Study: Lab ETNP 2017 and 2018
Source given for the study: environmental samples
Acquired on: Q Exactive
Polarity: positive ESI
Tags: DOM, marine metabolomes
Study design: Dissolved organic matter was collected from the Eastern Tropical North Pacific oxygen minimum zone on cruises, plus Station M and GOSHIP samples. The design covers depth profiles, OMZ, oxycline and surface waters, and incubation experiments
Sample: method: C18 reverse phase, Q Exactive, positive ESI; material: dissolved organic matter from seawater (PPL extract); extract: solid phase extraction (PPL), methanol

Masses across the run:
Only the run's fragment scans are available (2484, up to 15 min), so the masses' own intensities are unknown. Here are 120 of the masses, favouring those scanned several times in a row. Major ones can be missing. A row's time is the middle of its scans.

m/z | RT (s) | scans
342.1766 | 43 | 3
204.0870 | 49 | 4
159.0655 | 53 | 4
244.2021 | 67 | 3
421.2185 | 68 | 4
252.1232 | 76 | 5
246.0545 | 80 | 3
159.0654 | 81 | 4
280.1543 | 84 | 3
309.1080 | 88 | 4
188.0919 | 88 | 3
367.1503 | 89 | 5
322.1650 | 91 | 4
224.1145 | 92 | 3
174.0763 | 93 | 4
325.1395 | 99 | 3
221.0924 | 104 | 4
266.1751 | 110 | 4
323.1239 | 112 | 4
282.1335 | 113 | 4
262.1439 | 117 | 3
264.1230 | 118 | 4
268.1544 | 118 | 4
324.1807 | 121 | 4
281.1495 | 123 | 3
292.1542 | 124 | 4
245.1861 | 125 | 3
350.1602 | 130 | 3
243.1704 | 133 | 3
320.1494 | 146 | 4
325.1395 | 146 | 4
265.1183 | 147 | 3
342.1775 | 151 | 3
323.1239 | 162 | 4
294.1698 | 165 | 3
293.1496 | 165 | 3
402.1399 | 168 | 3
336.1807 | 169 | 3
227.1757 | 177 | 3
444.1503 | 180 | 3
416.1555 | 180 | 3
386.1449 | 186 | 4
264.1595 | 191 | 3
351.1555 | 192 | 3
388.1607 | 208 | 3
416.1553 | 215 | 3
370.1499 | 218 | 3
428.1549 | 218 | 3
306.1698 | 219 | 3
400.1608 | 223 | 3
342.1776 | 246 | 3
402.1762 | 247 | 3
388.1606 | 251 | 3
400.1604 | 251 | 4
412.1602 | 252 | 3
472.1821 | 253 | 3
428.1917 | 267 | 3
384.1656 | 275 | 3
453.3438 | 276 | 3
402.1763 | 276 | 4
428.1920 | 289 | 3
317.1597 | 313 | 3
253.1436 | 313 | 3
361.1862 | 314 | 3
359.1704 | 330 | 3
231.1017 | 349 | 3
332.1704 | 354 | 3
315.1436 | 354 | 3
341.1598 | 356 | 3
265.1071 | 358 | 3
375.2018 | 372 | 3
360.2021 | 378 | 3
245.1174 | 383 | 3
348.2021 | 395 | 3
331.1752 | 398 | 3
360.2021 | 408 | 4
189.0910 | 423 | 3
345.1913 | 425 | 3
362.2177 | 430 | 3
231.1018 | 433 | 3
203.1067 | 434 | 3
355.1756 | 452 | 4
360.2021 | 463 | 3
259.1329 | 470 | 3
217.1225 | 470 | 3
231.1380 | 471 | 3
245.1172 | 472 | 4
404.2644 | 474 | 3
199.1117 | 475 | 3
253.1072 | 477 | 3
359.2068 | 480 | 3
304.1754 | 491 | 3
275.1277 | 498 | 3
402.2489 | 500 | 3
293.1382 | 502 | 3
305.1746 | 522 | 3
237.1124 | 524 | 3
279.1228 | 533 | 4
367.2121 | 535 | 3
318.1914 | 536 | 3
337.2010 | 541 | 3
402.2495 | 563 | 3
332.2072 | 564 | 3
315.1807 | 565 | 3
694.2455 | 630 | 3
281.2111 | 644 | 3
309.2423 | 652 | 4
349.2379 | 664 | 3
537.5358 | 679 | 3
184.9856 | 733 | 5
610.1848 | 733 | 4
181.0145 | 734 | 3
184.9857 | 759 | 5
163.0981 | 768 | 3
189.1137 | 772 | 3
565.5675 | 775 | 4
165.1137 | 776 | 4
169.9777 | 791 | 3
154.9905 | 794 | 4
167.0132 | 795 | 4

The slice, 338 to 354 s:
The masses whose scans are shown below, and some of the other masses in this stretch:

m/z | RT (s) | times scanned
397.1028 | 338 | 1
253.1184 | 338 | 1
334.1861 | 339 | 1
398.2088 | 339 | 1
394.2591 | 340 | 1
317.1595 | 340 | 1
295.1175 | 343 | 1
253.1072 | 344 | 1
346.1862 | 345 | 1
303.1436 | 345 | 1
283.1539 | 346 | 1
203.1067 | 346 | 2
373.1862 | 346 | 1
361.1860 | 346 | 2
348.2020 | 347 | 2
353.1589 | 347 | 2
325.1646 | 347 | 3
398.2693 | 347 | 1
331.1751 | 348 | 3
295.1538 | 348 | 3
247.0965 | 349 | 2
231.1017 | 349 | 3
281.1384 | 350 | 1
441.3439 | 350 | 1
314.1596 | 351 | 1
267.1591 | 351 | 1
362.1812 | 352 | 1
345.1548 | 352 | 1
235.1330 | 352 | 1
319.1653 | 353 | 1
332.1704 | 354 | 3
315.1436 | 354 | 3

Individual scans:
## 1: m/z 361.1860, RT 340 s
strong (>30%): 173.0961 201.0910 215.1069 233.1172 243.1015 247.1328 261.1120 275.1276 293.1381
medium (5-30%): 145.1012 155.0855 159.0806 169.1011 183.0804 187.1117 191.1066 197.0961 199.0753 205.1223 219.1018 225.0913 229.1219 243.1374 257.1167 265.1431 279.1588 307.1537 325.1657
Likely formula C17H28O8 ([M+H]+, ion C17H29O8+). Confidence 0.96.
Peak formulas, by exact mass:
  145.1012: C11H13+
  155.0855: C12H11+
  159.0806: C11H11O+
  169.1011: C13H13+
  173.0961: C12H13O+
  183.0804: C13H11O+
  187.1117: C13H15O+
  191.1066: C12H15O2+
  197.0961: C14H13O+
  215.1069: C14H15O2+
  229.1219: C15H17O2+
  233.1172: C14H17O3+
  243.1015: C15H15O3+
  243.1374: C16H19O2+
  247.1328: C15H19O3+
  257.1167: C16H17O3+
  261.1120: C15H17O4+
  265.1431: C15H21O4+
  275.1276: C16H19O4+
  279.1588: C16H23O4+
  293.1381: C16H21O5+
  307.1537: C17H23O5+ (loss of 3 H2O)
  325.1657: C17H25O6+ (loss of 2 H2O)

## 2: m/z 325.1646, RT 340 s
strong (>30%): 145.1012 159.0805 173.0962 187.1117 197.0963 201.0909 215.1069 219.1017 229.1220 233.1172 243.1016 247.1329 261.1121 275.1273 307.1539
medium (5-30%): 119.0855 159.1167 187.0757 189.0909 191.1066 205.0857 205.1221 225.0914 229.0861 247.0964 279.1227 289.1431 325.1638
Likely formula C17H24O6 ([M+H]+, ion C17H25O6+). Confidence 0.89.
Peak formulas, by exact mass:
  119.0855: C9H11+
  145.1012: C11H13+
  159.0805: C11H11O+
  159.1167: C12H15+
  173.0962: C12H13O+
  187.1117: C13H15O+
  189.0909: C12H13O2+
  191.1066: C12H15O2+
  197.0963: C14H13O+
  205.0857: C12H13O3+
  205.1221: C13H17O2+
  215.1069: C14H15O2+
  219.1017: C13H15O3+
  225.0914: C15H13O2+
  229.0861: C14H13O3+
  229.1220: C15H17O2+
  233.1172: C14H17O3+ (loss of C3H8O3)
  243.1016: C15H15O3+
  247.0964: C14H15O4+
  247.1329: C15H19O3+ (loss of C2H6O3)
  261.1121: C15H17O4+
  275.1273: C16H19O4+
  279.1227: C15H19O5+ (loss of C2H6O)
  289.1431: C17H21O4+ (loss of 2 H2O)
  307.1539: C17H23O5+ (loss of H2O)
  325.1638: C17H25O6+ precursor

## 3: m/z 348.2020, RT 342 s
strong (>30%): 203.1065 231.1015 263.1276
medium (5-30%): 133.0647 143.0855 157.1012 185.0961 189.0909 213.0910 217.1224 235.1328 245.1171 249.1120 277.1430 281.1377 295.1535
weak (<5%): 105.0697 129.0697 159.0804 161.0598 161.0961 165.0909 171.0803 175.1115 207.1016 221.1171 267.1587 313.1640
Likely formula C16H26O7 ([M+NH4]+, ion C16H30NO7+). Confidence 0.97.
Peak formulas, by exact mass:
  133.0647: C9H9O+
  143.0855: C11H11+
  157.1012: C12H13+
  185.0961: C13H13O+
  189.0909: C12H13O2+
  203.1065: C13H15O2+
  217.1224: C14H17O2+
  231.1015: C14H15O3+
  235.1328: C14H19O3+
  245.1171: C15H17O3+
  249.1120: C14H17O4+
  263.1276: C15H19O4+
  277.1430: C16H21O4+
  281.1377: C15H21O5+
  295.1535: C16H23O5+ (loss of 2 H2O + NH3)

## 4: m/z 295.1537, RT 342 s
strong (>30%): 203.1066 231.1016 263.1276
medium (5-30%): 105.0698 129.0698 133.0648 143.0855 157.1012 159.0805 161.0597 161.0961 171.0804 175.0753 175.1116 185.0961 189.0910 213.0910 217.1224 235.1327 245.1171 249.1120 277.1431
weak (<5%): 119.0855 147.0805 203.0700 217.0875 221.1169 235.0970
Composition C16H23O5+; not identified further. Confidence 1.00.
Peak formulas, by exact mass:
  105.0698: C8H9+
  129.0698: C10H9+
  133.0648: C9H9O+
  143.0855: C11H11+
  147.0805: C10H11O+
  157.1012: C12H13+
  159.0805: C11H11O+
  161.0597: C10H9O2+
  161.0961: C11H13O+
  175.0753: C11H11O2+
  175.1116: C12H15O+
  185.0961: C13H13O+
  189.0910: C12H13O2+
  203.1066: C13H15O2+ (loss of C3H8O3)
  213.0910: C14H13O2+
  217.1224: C14H17O2+ (loss of C2H6O3)
  231.1016: C14H15O3+
  235.1327: C14H19O3+ (loss of C2H4O2)
  245.1171: C15H17O3+
  249.1120: C14H17O4+ (loss of C2H6O)
  263.1276: C15H19O4+ (loss of CH4O)
  277.1431: C16H21O4+ (loss of H2O)

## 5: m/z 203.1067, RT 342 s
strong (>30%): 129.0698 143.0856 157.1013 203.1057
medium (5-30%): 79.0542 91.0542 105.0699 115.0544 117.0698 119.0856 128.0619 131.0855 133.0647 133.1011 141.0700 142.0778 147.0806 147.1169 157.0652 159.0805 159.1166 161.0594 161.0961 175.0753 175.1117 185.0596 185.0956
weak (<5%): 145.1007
Composition C13H15O2+; not identified further. Confidence 1.00.
Peak formulas, by exact mass:
  79.0542: C6H7+
  91.0542: C7H7+
  105.0699: C8H9+ (loss of C5H6O2)
  115.0544: C9H7+ (loss of C4H8O2)
  117.0698: C9H9+ (loss of C4H6O2)
  119.0856: C9H11+ (loss of C4H4O2)
  128.0619: C10H8+•
  129.0698: C10H9+ (loss of C3H6O2)
  131.0855: C10H11+ (loss of C3H4O2)
  133.0647: C9H9O+ (loss of C4H6O)
  133.1011: C10H13+ (loss of C3H2O2)
  141.0700: C11H9+ (loss of C2H6O2)
  142.0778: C11H10+•
  143.0856: C11H11+ (loss of C2H4O2)
  145.1007: C11H13+ (loss of C2H2O2)
  147.0806: C10H11O+ (loss of C3H4O)
  147.1169: C11H15+ (loss of C2O2)
  157.0652: C11H9O+ (loss of C2H6O)
  157.1013: C12H13+ (loss of CH2O2)
  159.0805: C11H11O+ (loss of C2H4O)
  159.1166: C12H15+ (loss of CO2)
  161.0594: C10H9O2+ (loss of C3H6)
  161.0961: C11H13O+ (loss of C2H2O)
  175.0753: C11H11O2+ (loss of C2H4)
  175.1117: C12H15O+ (loss of CO)
  185.0956: C13H13O+ (loss of H2O)
  203.1057: C13H15O2+ precursor

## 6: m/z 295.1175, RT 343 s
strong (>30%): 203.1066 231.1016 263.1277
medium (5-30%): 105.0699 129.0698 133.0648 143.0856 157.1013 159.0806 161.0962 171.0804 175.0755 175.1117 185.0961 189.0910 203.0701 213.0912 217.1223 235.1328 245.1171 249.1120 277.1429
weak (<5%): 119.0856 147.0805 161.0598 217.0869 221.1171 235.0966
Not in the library, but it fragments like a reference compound (CC1C(=O)OC2C1CCC1(C)C(=O)C(=O)C(O)C(C)C21) offset by +13.9793 = +O -H2. Likely C15H18O6, observed as [M+H]+. Reads as CH2 oxidized to a carbonyl. The formula is firmer than the structure.
Peak formulas, by exact mass:
  105.0699: C8H9+
  119.0856: C9H11+
  129.0698: C10H9+
  133.0648: C9H9O+
  143.0856: C11H11+
  147.0805: C10H11O+
  157.1013: C12H13+
  159.0806: C11H11O+
  161.0598: C10H9O2+
  161.0962: C11H13O+
  171.0804: C12H11O+
  175.0755: C11H11O2+
  175.1117: C12H15O+
  185.0961: C13H13O+
  189.0910: C12H13O2+
  203.0701: C12H11O3+ (loss of C3H8O3)
  203.1066: C13H15O2+ (loss of C2H4O4)
  213.0912: C14H13O2+
  217.1223: C14H17O2+ (loss of CH2O4)
  221.1171: C13H17O3+ (loss of C2H2O3)
  231.1016: C14H15O3+ (loss of CH2O2 + H2O)
  249.1120: C14H17O4+ (loss of CH2O2)

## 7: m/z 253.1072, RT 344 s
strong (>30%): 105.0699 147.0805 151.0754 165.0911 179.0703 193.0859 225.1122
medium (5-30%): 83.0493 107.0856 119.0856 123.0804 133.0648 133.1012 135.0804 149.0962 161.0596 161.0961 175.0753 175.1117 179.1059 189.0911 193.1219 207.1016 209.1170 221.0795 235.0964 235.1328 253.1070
Composition C13H17O5+; not identified further. Confidence 1.00.
Peak formulas, by exact mass:
  83.0493: C5H7O+
  105.0699: C8H9+
  107.0856: C8H11+
  119.0856: C9H11+
  123.0804: C8H11O+
  133.0648: C9H9O+
  133.1012: C10H13+
  135.0804: C9H11O+
  147.0805: C10H11O+
  149.0962: C10H13O+
  151.0754: C9H11O2+
  161.0596: C10H9O2+ (loss of C3H8O3)
  161.0961: C11H13O+ (loss of C2H4O4)
  165.0911: C10H13O2+ (loss of C3H4O3)
  175.0753: C11H11O2+ (loss of C2H6O3)
  175.1117: C12H15O+ (loss of CH2O4)
  179.0703: C10H11O3+ (loss of C3H6O2)
  179.1059: C11H15O2+ (loss of C2H2O3)
  189.0911: C12H13O2+ (loss of CH2O2 + H2O)
  193.0859: C11H13O3+ (loss of C2H4O2)
  207.1016: C12H15O3+ (loss of CH2O2)
  209.1170: C12H17O3+ (loss of CO2)
  225.1122: C12H17O4+ (loss of CO)
  235.0964: C13H15O4+ (loss of H2O)
  253.1070: C13H17O5+ precursor

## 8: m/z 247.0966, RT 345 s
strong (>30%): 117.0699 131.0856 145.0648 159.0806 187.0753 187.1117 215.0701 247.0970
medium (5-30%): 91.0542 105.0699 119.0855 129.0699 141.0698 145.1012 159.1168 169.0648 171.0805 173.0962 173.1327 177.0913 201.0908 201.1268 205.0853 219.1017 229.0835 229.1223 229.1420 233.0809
Composition C14H15O4+; not identified further. Confidence 1.00.
Peak formulas, by exact mass:
  91.0542: C7H7+
  105.0699: C8H9+
  117.0699: C9H9+
  119.0855: C9H11+
  129.0699: C10H9+
  131.0856: C10H11+
  141.0698: C11H9+
  145.0648: C10H9O+
  145.1012: C11H13+
  159.0806: C11H11O+ (loss of C3H4O3)
  159.1168: C12H15+ (loss of C2O4)
  169.0648: C12H9O+ (loss of C2H6O3)
  171.0805: C12H11O+ (loss of C2H4O3)
  173.0962: C12H13O+ (loss of C2H2O3)
  177.0913: C11H13O2+ (loss of C3H2O2)
  187.0753: C12H11O2+ (loss of C2H4O2)
  201.0908: C13H13O2+ (loss of CH2O2)
  205.0853: C12H13O3+ (loss of C2H2O)
  215.0701: C13H11O3+ (loss of CH4O)
  219.1017: C13H15O3+ (loss of CO)
  233.0809: C13H13O4+ (loss of CH2)
  247.0970: C14H15O4+ precursor

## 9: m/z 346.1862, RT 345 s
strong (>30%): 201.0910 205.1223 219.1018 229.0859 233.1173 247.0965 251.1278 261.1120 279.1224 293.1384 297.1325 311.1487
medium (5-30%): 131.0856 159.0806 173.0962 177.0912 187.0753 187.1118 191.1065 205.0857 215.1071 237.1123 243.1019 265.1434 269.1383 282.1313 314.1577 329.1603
Likely formula C16H24O7 ([M+NH4]+, ion C16H28NO7+). Confidence 0.96.
Peak formulas, by exact mass:
  131.0856: C10H11+
  159.0806: C11H11O+
  173.0962: C12H13O+
  177.0912: C11H13O2+
  187.0753: C12H11O2+
  187.1118: C13H15O+
  201.0910: C13H13O2+
  205.1223: C13H17O2+
  215.1071: C14H15O2+
  219.1018: C13H15O3+
  229.0859: C14H13O3+
  233.1173: C14H17O3+
  237.1123: C13H17O4+
  243.1019: C15H15O3+
  247.0965: C14H15O4+
  251.1278: C14H19O4+
  261.1120: C15H17O4+
  265.1434: C15H21O4+
  269.1383: C14H21O5+ (loss of C2H7NO2)
  279.1224: C15H19O5+
  293.1384: C16H21O5+ (loss of 2 H2O + NH3)
  297.1325: C15H21O6+
  311.1487: C16H23O6+ (loss of H2O + NH3)
  329.1603: C16H25O7+ (loss of NH3)

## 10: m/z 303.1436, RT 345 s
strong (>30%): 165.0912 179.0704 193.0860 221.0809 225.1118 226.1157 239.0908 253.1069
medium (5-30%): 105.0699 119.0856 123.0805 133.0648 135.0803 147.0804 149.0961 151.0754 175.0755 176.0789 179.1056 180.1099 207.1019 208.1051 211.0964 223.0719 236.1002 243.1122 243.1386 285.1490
Likely formula C14H22O7 ([M+H]+, ion C14H23O7+). Confidence 0.95.
Peak formulas, by exact mass:
  105.0699: C8H9+
  119.0856: C9H11+
  123.0805: C8H11O+
  133.0648: C9H9O+
  135.0803: C9H11O+
  147.0804: C10H11O+
  149.0961: C10H13O+
  151.0754: C9H11O2+
  165.0912: C10H13O2+
  175.0755: C11H11O2+
  193.0860: C11H13O3+
  207.1019: C12H15O3+
  211.0964: C11H15O4+ (loss of C3H8O3)
  221.0809: C12H13O4+
  225.1118: C12H17O4+ (loss of C2H6O3)
  239.0908: C12H15O5+
  253.1069: C13H17O5+

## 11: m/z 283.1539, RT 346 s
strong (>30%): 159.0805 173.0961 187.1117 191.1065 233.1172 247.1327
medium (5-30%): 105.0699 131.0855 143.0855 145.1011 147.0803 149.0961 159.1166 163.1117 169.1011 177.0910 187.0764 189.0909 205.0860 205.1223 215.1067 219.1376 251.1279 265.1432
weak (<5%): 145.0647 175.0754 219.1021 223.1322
Composition C15H23O5+; not identified further. Confidence 1.00.
Peak formulas, by exact mass:
  105.0699: C8H9+
  131.0855: C10H11+
  143.0855: C11H11+
  145.0647: C10H9O+
  145.1011: C11H13+
  147.0803: C10H11O+
  149.0961: C10H13O+
  159.1166: C12H15+
  163.1117: C11H15O+
  169.1011: C13H13+
  173.0961: C12H13O+
  177.0910: C11H13O2+
  187.0764: C12H11O2+
  187.1117: C13H15O+
  189.0909: C12H13O2+
  191.1065: C12H15O2+ (loss of C3H8O3)
  205.0860: C12H13O3+
  205.1223: C13H17O2+ (loss of C2H6O3)
  215.1067: C14H15O2+
  219.1021: C13H15O3+
  219.1376: C14H19O2+ (loss of CH2O2 + H2O)
  223.1322: C13H19O3+ (loss of C2H4O2)
  233.1172: C14H17O3+
  247.1327: C15H19O3+ (loss of 2 H2O)
  251.1279: C14H19O4+ (loss of CH4O)
  265.1432: C15H21O4+ (loss of H2O)

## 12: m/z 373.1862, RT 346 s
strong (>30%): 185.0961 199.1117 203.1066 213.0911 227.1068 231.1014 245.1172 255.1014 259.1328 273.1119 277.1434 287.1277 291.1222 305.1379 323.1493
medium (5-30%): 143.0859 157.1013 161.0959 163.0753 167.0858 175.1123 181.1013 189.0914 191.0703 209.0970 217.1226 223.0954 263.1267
Tentative composition C18H29O8+. Confidence 0.85.
Peak formulas, by exact mass:
  143.0859: C11H11+
  157.1013: C12H13+
  161.0959: C11H13O+
  163.0753: C10H11O2+
  167.0858: C13H11+
  175.1123: C12H15O+
  181.1013: C14H13+
  185.0961: C13H13O+
  189.0914: C12H13O2+
  191.0703: C11H11O3+
  199.1117: C14H15O+
  203.1066: C13H15O2+
  209.0970: C15H13O+
  227.1068: C15H15O2+
  245.1172: C15H17O3+
  255.1014: C16H15O3+
  259.1328: C16H19O3+
  273.1119: C16H17O4+
  277.1434: C16H21O4+
  287.1277: C17H19O4+
  291.1222: C16H19O5+
  305.1379: C17H21O5+
  323.1493: C17H23O6+

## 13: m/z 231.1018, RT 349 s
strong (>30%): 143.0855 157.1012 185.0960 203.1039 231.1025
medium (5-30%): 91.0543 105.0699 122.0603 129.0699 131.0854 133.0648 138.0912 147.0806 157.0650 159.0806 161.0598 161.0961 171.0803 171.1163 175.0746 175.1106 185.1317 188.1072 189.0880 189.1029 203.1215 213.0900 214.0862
Composition C14H15O3+; not identified further. Confidence 1.00.
Peak formulas, by exact mass:
  91.0543: C7H7+
  105.0699: C8H9+
  129.0699: C10H9+
  131.0854: C10H11+
  133.0648: C9H9O+ (loss of C5H6O2)
  143.0855: C11H11+ (loss of C3H4O3)
  147.0806: C10H11O+ (loss of C4H4O2)
  157.0650: C11H9O+ (loss of C3H6O2)
  157.1012: C12H13+ (loss of C2H2O3)
  159.0806: C11H11O+ (loss of C3H4O2)
  161.0598: C10H9O2+ (loss of C4H6O)
  161.0961: C11H13O+ (loss of C3H2O2)
  171.0803: C12H11O+ (loss of C2H4O2)
  175.0746: C11H11O2+ (loss of C3H4O)
  185.0960: C13H13O+ (loss of CH2O2)
  231.1025: C14H15O3+ precursor

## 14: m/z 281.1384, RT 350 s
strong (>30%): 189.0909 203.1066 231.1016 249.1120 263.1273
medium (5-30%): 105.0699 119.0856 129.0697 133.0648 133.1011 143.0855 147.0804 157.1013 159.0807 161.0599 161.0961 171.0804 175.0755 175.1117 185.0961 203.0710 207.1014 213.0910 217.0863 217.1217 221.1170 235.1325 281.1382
Composition C15H21O5+; not identified further. Confidence 1.00.
Peak formulas, by exact mass:
  105.0699: C8H9+
  119.0856: C9H11+
  129.0697: C10H9+
  133.0648: C9H9O+
  133.1011: C10H13+
  143.0855: C11H11+
  147.0804: C10H11O+
  157.1013: C12H13+
  159.0807: C11H11O+
  161.0599: C10H9O2+
  161.0961: C11H13O+
  171.0804: C12H11O+
  175.0755: C11H11O2+
  175.1117: C12H15O+
  185.0961: C13H13O+
  189.0909: C12H13O2+ (loss of C3H8O3)
  203.0710: C12H11O3+
  203.1066: C13H15O2+ (loss of C2H6O3)
  207.1014: C12H15O3+ (loss of C3H6O2)
  213.0910: C14H13O2+
  217.0863: C13H13O3+
  217.1217: C14H17O2+ (loss of CH2O2 + H2O)
  221.1170: C13H17O3+ (loss of C2H4O2)
  231.1016: C14H15O3+
  235.1325: C14H19O3+ (loss of CH2O2)
  249.1120: C14H17O4+ (loss of CH4O)
  263.1273: C15H19O4+ (loss of H2O)
  281.1382: C15H21O5+ precursor

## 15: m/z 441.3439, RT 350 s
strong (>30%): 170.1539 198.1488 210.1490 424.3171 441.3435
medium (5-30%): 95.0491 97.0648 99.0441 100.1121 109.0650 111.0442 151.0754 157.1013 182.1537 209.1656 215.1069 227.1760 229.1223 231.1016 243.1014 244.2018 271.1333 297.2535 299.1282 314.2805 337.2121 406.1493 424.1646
Likely formula C23H44N4O4 ([M+H]+, ion C23H45N4O4+). Confidence 0.92.
Peak formulas, by exact mass:
  95.0491: C6H7O+
  97.0648: C6H9O+
  99.0441: C5H7O2+
  100.1121: C6H14N+
  109.0650: C7H9O+
  111.0442: C6H7O2+
  151.0754: C9H11O2+
  157.1013: C12H13+
  170.1539: C10H20NO+
  182.1537: C11H20NO+
  198.1488: C11H20NO2+
  209.1656: C12H21N2O+
  210.1490: C12H20NO2+
  215.1069: C14H15O2+
  227.1760: C12H23N2O2+
  229.1223: C15H17O2+
  231.1016: C14H15O3+
  244.2018: C12H26N3O2+
  297.2535: C17H33N2O2+
  314.2805: C17H36N3O2+
  424.3171: C23H42N3O4+ (loss of NH3)
  441.3435: C23H45N4O4+ precursor

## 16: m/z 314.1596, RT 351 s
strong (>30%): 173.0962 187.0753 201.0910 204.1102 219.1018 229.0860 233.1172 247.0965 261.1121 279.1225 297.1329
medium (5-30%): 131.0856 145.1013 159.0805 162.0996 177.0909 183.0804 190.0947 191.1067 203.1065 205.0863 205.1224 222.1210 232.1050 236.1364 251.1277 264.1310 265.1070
Likely formula C15H20O6 ([M+NH4]+, ion C15H24NO6+). Confidence 0.98.
Peak formulas, by exact mass:
  131.0856: C10H11+
  145.1013: C11H13+
  159.0805: C11H11O+
  173.0962: C12H13O+
  177.0909: C11H13O2+
  183.0804: C13H11O+
  187.0753: C12H11O2+
  191.1067: C12H15O2+
  201.0910: C13H13O2+
  203.1065: C13H15O2+
  205.0863: C12H13O3+
  205.1224: C13H17O2+
  219.1018: C13H15O3+
  229.0860: C14H13O3+
  233.1172: C14H17O3+
  247.0965: C14H15O4+
  251.1277: C14H19O4+ (loss of CH5NO2)
  261.1121: C15H17O4+ (loss of 2 H2O + NH3)
  265.1070: C14H17O5+
  279.1225: C15H19O5+ (loss of H2O + NH3)
  297.1329: C15H21O6+ (loss of NH3)

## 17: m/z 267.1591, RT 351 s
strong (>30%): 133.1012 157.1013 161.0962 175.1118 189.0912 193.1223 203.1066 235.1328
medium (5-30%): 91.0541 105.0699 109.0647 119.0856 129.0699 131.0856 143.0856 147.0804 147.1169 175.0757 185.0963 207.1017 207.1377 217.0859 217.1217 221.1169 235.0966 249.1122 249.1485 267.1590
Composition C15H23O4+; not identified further. Confidence 1.00.
Peak formulas, by exact mass:
  91.0541: C7H7+
  105.0699: C8H9+
  109.0647: C7H9O+
  119.0856: C9H11+
  129.0699: C10H9+
  131.0856: C10H11+
  133.1012: C10H13+
  143.0856: C11H11+
  147.0804: C10H11O+
  147.1169: C11H15+
  157.1013: C12H13+
  161.0962: C11H13O+
  175.1118: C12H15O+ (loss of C3H8O3)
  185.0963: C13H13O+
  189.0912: C12H13O2+
  193.1223: C12H17O2+ (loss of C3H6O2)
  203.1066: C13H15O2+
  207.1017: C12H15O3+ (loss of C3H8O)
  207.1377: C13H19O2+ (loss of C2H4O2)
  217.1217: C14H17O2+
  221.1169: C13H17O3+ (loss of C2H6O)
  235.1328: C14H19O3+ (loss of CH4O)
  249.1485: C15H21O3+ (loss of H2O)
  267.1590: C15H23O4+ precursor

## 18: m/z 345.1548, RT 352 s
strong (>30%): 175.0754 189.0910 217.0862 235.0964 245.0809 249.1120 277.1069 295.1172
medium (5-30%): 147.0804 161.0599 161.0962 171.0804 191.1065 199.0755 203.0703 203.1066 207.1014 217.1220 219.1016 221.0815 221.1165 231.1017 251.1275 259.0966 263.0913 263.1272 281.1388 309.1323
Likely formula C16H24O8 ([M+H]+, ion C16H25O8+). Confidence 0.99.
Peak formulas, by exact mass:
  147.0804: C10H11O+
  161.0599: C10H9O2+
  161.0962: C11H13O+
  171.0804: C12H11O+
  175.0754: C11H11O2+
  189.0910: C12H13O2+
  191.1065: C12H15O2+
  199.0755: C13H11O2+
  203.1066: C13H15O2+
  207.1014: C12H15O3+
  217.0862: C13H13O3+
  217.1220: C14H17O2+
  219.1016: C13H15O3+
  221.1165: C13H17O3+
  231.1017: C14H15O3+
  235.0964: C13H15O4+
  245.0809: C14H13O4+
  249.1120: C14H17O4+
  251.1275: C14H19O4+ (loss of C2H6O4)
  259.0966: C15H15O4+
  263.0913: C14H15O5+
  263.1272: C15H19O4+
  277.1069: C15H17O5+
  281.1388: C15H21O5+ (loss of CH2O2 + H2O)
  295.1172: C15H19O6+
  309.1323: C16H21O6+ (loss of 2 H2O)

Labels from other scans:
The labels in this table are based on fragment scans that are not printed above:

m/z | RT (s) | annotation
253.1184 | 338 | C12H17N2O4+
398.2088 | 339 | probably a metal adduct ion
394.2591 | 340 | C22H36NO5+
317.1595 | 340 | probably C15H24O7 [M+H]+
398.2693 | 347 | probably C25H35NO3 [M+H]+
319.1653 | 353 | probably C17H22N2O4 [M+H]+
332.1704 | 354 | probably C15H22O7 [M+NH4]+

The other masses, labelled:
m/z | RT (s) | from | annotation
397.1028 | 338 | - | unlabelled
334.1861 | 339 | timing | probably [M+NH4]+ of the molecule that gives 317.1595 (C15H24O7)
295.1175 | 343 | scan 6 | probably C15H18O6 [M+H]+
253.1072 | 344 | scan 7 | C13H17O5+
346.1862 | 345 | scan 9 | probably C16H24O7 [M+NH4]+
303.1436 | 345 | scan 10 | probably C14H22O7 [M+H]+
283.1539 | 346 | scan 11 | C15H23O5+
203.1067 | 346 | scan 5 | C13H15O2+
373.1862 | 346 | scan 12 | tentatively C18H29O8+
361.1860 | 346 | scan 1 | probably C17H28O8 [M+H]+
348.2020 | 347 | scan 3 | probably C16H26O7 [M+NH4]+
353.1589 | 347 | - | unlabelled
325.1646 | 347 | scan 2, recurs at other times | probably C17H24O6 [M+H]+ (perhaps background, or a peak's tail)
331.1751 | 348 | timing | probably [M+H]+ of the molecule that gives 348.2020 (C16H26O7)
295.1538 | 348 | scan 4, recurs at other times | C16H23O5+ (perhaps background, or a peak's tail)
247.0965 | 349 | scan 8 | C14H15O4+
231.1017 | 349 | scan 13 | C14H15O3+
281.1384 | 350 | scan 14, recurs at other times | C15H21O5+ (perhaps background, or a peak's tail)
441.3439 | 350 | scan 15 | probably C23H44N4O4 [M+H]+
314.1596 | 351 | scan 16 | probably C15H20O6 [M+NH4]+
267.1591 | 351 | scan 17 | C15H23O4+
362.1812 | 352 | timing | probably [M+NH4]+ of the molecule that gives 345.1548 (C16H24O8)
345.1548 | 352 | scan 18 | probably C16H24O8 [M+H]+
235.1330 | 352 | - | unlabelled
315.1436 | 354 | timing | probably [M+H]+ of the molecule that gives 332.1704 (C15H22O7)

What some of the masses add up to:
- At 340 s, 2 masses probably come from one molecule, C15H24O7: 317.1595 [M+H]+ and 334.1861 [M+NH4]+.
- At 347 s, 2 masses probably come from one molecule, C16H26O7: 348.2020 [M+NH4]+ and 331.1751 [M+H]+.
- At 352 s, 2 masses probably come from one molecule, C16H24O8: 345.1548 [M+H]+ and 362.1812 [M+NH4]+.
- At 354 s, 2 masses probably come from one molecule, C15H22O7: 332.1704 [M+NH4]+ and 315.1436 [M+H]+.